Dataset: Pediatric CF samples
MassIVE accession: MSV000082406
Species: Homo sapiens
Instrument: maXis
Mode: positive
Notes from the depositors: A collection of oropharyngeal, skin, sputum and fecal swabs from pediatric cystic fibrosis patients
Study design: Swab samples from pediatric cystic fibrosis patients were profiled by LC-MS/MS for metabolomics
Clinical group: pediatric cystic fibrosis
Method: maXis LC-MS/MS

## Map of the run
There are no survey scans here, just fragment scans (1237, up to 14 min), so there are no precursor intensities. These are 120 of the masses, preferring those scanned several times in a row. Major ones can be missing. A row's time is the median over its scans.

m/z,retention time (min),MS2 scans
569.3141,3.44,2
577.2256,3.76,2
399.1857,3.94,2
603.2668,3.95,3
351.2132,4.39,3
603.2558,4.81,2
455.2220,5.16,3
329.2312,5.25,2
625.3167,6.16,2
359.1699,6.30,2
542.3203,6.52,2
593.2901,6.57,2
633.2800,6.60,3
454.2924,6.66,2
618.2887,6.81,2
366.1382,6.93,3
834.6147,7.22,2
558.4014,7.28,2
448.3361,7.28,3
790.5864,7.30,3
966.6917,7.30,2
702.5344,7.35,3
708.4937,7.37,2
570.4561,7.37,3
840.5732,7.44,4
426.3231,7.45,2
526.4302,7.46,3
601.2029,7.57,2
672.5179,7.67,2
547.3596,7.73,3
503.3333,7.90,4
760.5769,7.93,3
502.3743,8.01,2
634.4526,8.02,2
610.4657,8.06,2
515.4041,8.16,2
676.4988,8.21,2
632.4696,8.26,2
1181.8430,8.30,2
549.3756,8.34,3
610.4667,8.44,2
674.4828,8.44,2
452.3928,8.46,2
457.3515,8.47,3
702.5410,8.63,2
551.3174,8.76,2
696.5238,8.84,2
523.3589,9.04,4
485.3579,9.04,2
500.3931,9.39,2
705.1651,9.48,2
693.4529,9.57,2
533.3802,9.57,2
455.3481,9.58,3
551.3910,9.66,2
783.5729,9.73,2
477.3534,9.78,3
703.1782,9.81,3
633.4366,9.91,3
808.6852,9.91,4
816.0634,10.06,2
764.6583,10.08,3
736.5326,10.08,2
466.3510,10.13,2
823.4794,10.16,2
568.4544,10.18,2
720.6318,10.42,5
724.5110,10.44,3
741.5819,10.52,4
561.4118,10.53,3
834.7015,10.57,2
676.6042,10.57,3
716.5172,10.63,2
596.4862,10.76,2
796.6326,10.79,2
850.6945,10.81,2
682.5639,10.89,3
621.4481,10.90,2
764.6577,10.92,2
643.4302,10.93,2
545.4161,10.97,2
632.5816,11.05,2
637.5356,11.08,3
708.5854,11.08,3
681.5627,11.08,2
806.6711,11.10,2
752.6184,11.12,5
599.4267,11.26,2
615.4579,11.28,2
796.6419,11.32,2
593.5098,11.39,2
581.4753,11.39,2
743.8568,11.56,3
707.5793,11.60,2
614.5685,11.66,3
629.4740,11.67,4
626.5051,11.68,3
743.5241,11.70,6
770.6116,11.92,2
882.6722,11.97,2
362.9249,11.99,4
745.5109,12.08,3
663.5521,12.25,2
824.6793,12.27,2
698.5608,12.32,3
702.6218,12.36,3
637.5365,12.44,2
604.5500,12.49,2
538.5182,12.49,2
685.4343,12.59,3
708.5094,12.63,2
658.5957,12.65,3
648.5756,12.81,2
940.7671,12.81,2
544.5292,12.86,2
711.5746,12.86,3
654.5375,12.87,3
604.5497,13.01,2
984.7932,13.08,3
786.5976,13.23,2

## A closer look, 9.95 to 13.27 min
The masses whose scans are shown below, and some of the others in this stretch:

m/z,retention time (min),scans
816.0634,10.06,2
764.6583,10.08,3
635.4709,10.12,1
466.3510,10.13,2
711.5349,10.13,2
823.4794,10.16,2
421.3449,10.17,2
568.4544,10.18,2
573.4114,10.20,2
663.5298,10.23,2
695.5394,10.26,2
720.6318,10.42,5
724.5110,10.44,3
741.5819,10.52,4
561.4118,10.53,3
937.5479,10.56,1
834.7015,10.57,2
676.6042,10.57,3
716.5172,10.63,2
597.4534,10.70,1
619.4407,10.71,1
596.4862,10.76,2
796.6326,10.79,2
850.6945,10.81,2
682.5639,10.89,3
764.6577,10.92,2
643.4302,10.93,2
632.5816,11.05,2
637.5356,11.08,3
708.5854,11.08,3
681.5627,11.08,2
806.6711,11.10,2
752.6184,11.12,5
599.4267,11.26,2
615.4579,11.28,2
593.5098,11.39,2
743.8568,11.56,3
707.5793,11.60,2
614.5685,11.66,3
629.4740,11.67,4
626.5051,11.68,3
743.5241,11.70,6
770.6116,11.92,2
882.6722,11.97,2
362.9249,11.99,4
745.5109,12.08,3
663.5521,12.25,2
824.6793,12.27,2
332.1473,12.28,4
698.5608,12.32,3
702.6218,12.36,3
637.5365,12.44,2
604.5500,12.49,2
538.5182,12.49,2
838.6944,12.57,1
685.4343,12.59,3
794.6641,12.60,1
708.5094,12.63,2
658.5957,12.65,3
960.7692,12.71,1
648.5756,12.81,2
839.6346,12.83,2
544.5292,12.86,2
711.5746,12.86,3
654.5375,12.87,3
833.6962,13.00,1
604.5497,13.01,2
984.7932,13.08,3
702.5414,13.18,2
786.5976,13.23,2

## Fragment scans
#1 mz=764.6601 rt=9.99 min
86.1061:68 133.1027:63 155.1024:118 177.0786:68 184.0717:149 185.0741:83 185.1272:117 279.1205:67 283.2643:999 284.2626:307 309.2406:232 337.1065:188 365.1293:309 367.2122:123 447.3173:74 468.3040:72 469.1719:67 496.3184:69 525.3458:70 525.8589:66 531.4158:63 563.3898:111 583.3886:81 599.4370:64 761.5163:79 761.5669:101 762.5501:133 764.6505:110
Tentative composition C43H90NO9+. This scan alone may not settle the call.

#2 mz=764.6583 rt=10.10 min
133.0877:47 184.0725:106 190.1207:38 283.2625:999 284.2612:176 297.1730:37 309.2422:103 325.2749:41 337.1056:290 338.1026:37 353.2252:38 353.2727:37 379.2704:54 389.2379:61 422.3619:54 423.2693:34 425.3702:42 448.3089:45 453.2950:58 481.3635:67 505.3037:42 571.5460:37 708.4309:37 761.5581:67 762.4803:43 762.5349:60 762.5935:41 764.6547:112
Tentative composition C43H90NO9+. This scan alone may not settle the call.
Candidates for C43H86O9 [M+NH4]+, with the chance of each: CCCCCCCCCCCCCCCC(=O)OCCOCCOCCOCCOCCOCCOCCOCCCCCCCCCCCCC (34%); other (66%)
Peak formulas, by exact mass: m/z 764.6547 precursor; m/z 309.2422 C19H33O3+; m/z 283.2625 C18H35O2+

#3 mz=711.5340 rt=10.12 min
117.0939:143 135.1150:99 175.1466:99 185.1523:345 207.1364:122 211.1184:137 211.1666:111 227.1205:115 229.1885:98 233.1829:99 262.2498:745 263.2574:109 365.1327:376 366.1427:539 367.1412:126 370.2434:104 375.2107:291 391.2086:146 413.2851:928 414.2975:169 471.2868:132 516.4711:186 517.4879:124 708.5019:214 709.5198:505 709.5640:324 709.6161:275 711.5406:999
Unknown.

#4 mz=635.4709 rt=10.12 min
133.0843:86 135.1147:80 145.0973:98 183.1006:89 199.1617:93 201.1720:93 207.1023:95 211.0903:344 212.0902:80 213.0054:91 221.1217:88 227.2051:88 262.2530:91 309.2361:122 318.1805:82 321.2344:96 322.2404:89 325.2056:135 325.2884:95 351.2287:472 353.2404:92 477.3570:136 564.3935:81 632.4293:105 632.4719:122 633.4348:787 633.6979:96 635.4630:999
No confident match or formula.

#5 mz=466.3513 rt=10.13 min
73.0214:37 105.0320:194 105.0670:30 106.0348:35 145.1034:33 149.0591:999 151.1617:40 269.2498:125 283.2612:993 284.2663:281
Tentative composition C27H48NO5+. This scan alone may not settle the call.
Peak formulas, by exact mass: m/z 283.2612 C18H35O2+; m/z 149.0591 C9H9O2+

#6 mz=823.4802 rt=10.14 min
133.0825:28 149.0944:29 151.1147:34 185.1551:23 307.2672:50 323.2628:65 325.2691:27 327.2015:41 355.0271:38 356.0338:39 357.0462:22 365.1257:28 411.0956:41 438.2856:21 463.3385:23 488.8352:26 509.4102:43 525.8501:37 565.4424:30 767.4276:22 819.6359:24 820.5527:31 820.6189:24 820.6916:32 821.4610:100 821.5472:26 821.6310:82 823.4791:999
Tentative composition C42H72NaO14+. This scan alone may not settle the call.

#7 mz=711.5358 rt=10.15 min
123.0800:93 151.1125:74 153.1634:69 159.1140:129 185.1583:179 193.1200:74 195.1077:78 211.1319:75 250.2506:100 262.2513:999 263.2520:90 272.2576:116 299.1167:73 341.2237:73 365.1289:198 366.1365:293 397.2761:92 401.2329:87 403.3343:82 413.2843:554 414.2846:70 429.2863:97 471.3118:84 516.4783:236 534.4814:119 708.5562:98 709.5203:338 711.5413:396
Low-mass fragments fit 153.1634 C11H21+.

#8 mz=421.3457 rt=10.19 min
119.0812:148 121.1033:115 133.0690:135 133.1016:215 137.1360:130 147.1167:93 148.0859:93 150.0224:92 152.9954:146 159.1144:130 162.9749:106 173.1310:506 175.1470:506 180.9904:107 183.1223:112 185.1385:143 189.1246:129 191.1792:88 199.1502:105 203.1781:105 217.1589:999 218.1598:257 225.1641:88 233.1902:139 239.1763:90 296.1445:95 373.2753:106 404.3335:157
Tentative composition C30H45O+.
Peak formulas, by exact mass: m/z 233.1902 C16H25O+; m/z 225.1641 C17H21+; m/z 217.1589 C15H21O+; m/z 203.1781 C15H23+; m/z 191.1792 C14H23+; m/z 175.1470 C13H19+; m/z 173.1310 C13H17+; m/z 147.1167 C11H15+; m/z 133.1016 C10H13+

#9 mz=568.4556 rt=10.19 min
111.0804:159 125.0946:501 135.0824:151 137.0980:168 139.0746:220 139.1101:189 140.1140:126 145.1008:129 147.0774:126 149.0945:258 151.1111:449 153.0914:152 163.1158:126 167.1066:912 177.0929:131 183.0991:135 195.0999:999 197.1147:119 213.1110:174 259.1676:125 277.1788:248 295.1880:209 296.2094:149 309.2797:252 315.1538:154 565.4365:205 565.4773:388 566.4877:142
Tentative composition C33H62NO6+. This scan alone may not settle the call.

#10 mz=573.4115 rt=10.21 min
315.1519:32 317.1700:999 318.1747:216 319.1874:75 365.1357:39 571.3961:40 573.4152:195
C33H58NaO6+; most likely C33H58O6 as [M+Na]+. No structure assigned.
Peak formulas, by exact mass: m/z 573.4152 precursor; m/z 319.1874 C17H28NaO4+; m/z 317.1700 C17H26NaO4+

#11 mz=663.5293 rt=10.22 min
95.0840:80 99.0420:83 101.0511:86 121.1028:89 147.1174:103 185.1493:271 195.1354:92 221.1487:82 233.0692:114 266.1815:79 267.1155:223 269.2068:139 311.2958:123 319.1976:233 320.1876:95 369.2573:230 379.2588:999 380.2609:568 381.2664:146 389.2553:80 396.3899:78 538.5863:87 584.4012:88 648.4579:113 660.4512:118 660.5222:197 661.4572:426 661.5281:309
Tentative composition C42H72NaO4+. Much of the strong signal is not assigned to this ion.

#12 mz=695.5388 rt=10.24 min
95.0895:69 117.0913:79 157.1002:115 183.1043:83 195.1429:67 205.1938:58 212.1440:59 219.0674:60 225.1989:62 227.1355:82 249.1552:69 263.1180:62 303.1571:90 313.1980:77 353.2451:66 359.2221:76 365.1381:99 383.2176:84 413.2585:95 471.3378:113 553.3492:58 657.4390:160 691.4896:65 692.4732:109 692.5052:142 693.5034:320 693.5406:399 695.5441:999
Low-mass fragments fit 157.1002 C12H13+, 117.0913 C6H13O2+.

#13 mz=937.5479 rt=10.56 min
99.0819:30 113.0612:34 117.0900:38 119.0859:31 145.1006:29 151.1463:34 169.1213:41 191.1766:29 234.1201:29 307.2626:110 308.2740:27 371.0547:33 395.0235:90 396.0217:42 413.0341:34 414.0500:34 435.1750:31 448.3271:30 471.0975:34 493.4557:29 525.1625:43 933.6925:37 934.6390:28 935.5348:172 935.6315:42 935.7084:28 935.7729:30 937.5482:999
Low-mass fragments fit 145.1006 C11H13+, 119.0859 C9H11+.

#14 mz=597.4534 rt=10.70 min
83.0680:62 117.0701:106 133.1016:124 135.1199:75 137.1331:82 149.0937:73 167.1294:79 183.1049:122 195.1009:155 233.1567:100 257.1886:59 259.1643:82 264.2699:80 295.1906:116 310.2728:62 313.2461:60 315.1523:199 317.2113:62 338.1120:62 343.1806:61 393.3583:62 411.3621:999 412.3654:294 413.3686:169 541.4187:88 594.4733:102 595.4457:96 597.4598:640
Low-mass fragments fit 133.1016 C10H13+, 117.0701 C9H9+.

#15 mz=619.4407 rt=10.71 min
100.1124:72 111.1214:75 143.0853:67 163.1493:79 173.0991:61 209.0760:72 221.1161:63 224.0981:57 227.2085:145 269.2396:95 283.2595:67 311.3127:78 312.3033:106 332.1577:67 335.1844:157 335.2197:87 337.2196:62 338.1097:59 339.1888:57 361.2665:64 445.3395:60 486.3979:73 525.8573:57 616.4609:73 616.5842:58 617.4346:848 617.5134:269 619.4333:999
Low-mass fragments fit 143.0853 C11H11+, 100.1124 C6H14N+.

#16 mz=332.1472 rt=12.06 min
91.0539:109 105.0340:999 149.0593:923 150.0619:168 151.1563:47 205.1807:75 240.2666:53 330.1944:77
C18H18O5, seen as [M+NH4]+; assigned to Diethylene glycol dibenzoate, O=C(OCCOCCOC(=O)c1ccccc1)c1ccccc1.
Candidates for C18H18O5 [M+NH4]+, with the chance of each: Diethylene glycol dibenzoate, O=C(OCCOCCOC(=O)c1ccccc1)c1ccccc1 (94%); other (6%)
Peak formulas, by exact mass: m/z 149.0593 C9H9O2+; m/z 105.0340 C7H5O+ benzoyl; m/z 91.0539 C7H7+

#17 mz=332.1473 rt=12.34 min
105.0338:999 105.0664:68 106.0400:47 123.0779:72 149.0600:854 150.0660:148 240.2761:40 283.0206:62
C18H18O5, seen as [M+NH4]+; assigned to Diethylene glycol dibenzoate, O=C(OCCOCCOC(=O)c1ccccc1)c1ccccc1. Class: Benzene and substituted derivatives.
Candidates for C18H18O5 [M+NH4]+, with the chance of each: Diethylene glycol dibenzoate, O=C(OCCOCCOC(=O)c1ccccc1)c1ccccc1 (94%); other (6%)
Peak formulas, by exact mass: m/z 149.0600 C9H9O2+; m/z 105.0338 C7H5O+ benzoyl

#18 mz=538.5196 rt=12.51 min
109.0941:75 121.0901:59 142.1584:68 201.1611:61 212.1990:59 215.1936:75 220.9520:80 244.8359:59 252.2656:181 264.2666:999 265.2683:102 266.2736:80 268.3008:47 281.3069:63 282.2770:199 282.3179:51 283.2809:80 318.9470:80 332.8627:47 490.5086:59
Lipid: Cer 18:1;O2/16:0 (C34H67NO3, [M+H]+).
Peak formulas, by exact mass: m/z 282.2770 C18H36NO+; m/z 264.2666 C18H34N+; m/z 142.1584 C9H20N+

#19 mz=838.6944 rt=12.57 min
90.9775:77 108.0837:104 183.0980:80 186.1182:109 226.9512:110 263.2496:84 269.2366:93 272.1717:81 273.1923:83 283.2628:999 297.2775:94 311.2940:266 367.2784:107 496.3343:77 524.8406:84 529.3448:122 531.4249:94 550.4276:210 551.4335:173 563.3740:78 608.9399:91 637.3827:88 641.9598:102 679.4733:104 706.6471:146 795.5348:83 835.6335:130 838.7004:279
No annotation.

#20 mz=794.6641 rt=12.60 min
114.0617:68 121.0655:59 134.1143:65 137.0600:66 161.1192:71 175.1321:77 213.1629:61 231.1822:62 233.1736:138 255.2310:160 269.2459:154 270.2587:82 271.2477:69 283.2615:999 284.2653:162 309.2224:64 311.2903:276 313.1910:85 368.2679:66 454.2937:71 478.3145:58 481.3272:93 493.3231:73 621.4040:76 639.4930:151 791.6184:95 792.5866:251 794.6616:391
Low-mass fragments fit 137.0600 C8H9O2+.

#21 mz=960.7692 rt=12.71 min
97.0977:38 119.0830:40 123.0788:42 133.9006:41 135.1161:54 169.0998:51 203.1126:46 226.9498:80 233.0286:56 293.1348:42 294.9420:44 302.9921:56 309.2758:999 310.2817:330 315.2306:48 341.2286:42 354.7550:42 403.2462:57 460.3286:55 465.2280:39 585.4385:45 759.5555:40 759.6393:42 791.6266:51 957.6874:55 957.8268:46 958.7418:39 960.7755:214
Low-mass fragments fit 169.0998 C13H13+, 135.1161 C10H15+.

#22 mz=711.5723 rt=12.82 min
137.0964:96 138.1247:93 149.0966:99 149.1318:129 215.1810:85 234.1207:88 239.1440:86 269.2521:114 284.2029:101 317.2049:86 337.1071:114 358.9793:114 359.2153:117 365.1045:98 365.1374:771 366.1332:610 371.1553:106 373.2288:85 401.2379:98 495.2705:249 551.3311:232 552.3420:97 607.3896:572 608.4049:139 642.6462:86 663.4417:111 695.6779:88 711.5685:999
Low-mass fragments fit 149.1318 C11H17+, 137.0964 C9H13O+.

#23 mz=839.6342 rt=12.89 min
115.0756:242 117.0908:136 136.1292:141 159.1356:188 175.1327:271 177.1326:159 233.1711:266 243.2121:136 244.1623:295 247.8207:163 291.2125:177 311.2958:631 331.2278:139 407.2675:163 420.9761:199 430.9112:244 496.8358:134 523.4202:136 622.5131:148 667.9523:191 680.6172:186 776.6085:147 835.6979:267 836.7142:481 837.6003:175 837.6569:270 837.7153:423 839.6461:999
Low-mass fragments fit 117.0908 C6H13O2+, 115.0756 C6H11O2+.

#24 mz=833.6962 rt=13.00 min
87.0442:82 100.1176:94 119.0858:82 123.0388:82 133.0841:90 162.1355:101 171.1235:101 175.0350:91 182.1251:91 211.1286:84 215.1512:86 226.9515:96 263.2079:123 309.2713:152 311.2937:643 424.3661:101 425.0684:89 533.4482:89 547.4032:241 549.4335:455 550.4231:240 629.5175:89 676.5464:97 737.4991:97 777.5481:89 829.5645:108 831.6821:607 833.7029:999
Low-mass fragments fit 119.0858 C9H11+, 87.0442 C4H7O2+.

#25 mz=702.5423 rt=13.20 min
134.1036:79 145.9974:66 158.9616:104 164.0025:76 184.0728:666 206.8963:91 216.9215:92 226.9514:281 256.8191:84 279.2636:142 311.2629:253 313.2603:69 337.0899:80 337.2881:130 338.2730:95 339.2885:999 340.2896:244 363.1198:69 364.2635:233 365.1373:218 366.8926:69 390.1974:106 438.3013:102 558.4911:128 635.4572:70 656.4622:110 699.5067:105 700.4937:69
Tentative composition C39H77NO7P+.
Peak formulas, by exact mass: m/z 364.2635 C25H34NO+; m/z 339.2885 C21H39O3+; m/z 337.2881 C25H37+; m/z 184.0728 C5H15NO4P+

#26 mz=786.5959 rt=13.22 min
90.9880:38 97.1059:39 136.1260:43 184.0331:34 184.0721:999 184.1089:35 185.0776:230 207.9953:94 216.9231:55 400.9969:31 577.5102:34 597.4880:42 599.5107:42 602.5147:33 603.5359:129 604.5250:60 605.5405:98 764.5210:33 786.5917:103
[M+H]+ of PC 36:2, C44H84NO8P (rule-based lipid annotation).
Peak formulas, by exact mass: m/z 786.5917 precursor; m/z 184.0721 C5H15NO4P+

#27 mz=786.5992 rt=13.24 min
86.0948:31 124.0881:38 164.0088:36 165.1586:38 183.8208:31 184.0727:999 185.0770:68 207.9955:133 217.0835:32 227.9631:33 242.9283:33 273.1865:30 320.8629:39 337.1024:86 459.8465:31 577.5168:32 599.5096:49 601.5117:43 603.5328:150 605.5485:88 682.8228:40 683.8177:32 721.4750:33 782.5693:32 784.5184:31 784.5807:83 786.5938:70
PC 36:2, C44H84NO8P, [M+H]+; phosphatidylcholine by its class-specific fragments. Only the total of carbons and double bonds is known.
Peak formulas, by exact mass: m/z 786.5938 precursor; m/z 605.5485 C39H73O4+; m/z 603.5328 C39H71O4+; m/z 337.1024 C13H22O8P+; m/z 184.0727 C5H15NO4P+

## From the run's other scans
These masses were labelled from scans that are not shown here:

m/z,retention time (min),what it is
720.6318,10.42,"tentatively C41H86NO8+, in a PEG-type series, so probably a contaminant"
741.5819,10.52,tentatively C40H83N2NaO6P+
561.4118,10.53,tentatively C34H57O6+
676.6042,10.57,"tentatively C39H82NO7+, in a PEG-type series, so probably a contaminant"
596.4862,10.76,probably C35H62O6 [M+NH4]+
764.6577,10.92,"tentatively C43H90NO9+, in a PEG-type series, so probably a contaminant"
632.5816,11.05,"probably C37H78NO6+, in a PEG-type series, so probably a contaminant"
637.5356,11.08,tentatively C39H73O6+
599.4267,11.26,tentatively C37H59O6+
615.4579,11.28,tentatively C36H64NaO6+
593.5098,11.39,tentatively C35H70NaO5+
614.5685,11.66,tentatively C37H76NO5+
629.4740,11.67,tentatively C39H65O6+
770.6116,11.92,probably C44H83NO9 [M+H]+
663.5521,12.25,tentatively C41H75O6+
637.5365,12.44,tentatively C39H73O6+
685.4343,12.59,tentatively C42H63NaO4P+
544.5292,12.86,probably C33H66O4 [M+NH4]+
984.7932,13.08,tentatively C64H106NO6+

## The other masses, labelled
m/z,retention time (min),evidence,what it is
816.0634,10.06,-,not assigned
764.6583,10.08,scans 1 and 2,"tentatively C43H90NO9+, in a PEG-type series, so probably a contaminant"
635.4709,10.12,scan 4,not assigned
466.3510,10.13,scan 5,tentatively C27H48NO5+
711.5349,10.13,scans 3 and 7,not assigned
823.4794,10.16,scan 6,tentatively C42H72NaO14+
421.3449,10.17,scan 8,tentatively C30H45O+
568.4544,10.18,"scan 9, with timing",probably [M+NH4]+ of the molecule that gives 573.4114 (C33H58O6)
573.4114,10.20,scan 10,probably C33H58O6 [M+Na]+
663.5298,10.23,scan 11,tentatively C42H72NaO4+ (the spectrum may be mixed)
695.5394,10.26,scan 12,not assigned
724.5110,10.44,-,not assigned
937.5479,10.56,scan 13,not assigned
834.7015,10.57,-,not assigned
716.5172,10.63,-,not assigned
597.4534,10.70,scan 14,not assigned
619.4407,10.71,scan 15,not assigned
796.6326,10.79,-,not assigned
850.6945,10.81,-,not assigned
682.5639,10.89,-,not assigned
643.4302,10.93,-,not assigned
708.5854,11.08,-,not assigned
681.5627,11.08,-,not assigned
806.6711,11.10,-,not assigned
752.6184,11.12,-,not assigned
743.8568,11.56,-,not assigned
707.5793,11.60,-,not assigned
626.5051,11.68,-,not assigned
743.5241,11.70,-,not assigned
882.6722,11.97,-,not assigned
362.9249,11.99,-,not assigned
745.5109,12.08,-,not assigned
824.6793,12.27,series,"probably a PEG-type polymer or detergent, one of a series with steps of C2H4O"
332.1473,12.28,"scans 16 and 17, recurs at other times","Diethylene glycol dibenzoate, C18H18O5 [M+NH4]+, usually a lab contaminant (perhaps background, or a peak's tail)"
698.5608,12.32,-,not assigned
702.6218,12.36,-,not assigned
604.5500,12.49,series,"probably a PEG-type polymer or detergent, one of a series with steps of C2H4O"
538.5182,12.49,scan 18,"Cer 18:1;O2/16:0, C34H67NO3 [M+H]+"
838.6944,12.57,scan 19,not assigned
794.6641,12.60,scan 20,not assigned
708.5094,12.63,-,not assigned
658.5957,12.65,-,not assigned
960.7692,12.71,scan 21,not assigned
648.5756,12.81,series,"probably a PEG-type polymer or detergent, one of a series with steps of C2H4O"
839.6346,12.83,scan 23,not assigned
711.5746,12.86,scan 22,not assigned
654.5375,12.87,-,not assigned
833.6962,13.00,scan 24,not assigned
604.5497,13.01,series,"probably a PEG-type polymer or detergent, one of a series with steps of C2H4O"
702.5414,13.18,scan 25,tentatively C39H77NO7P+
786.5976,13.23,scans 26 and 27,"PC 36:2, C44H84NO8P [M+H]+"

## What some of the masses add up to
- At 10.20 min, 2 masses probably come from one molecule, C33H58O6: 573.4114 [M+Na]+ and 568.4544 [M+NH4]+.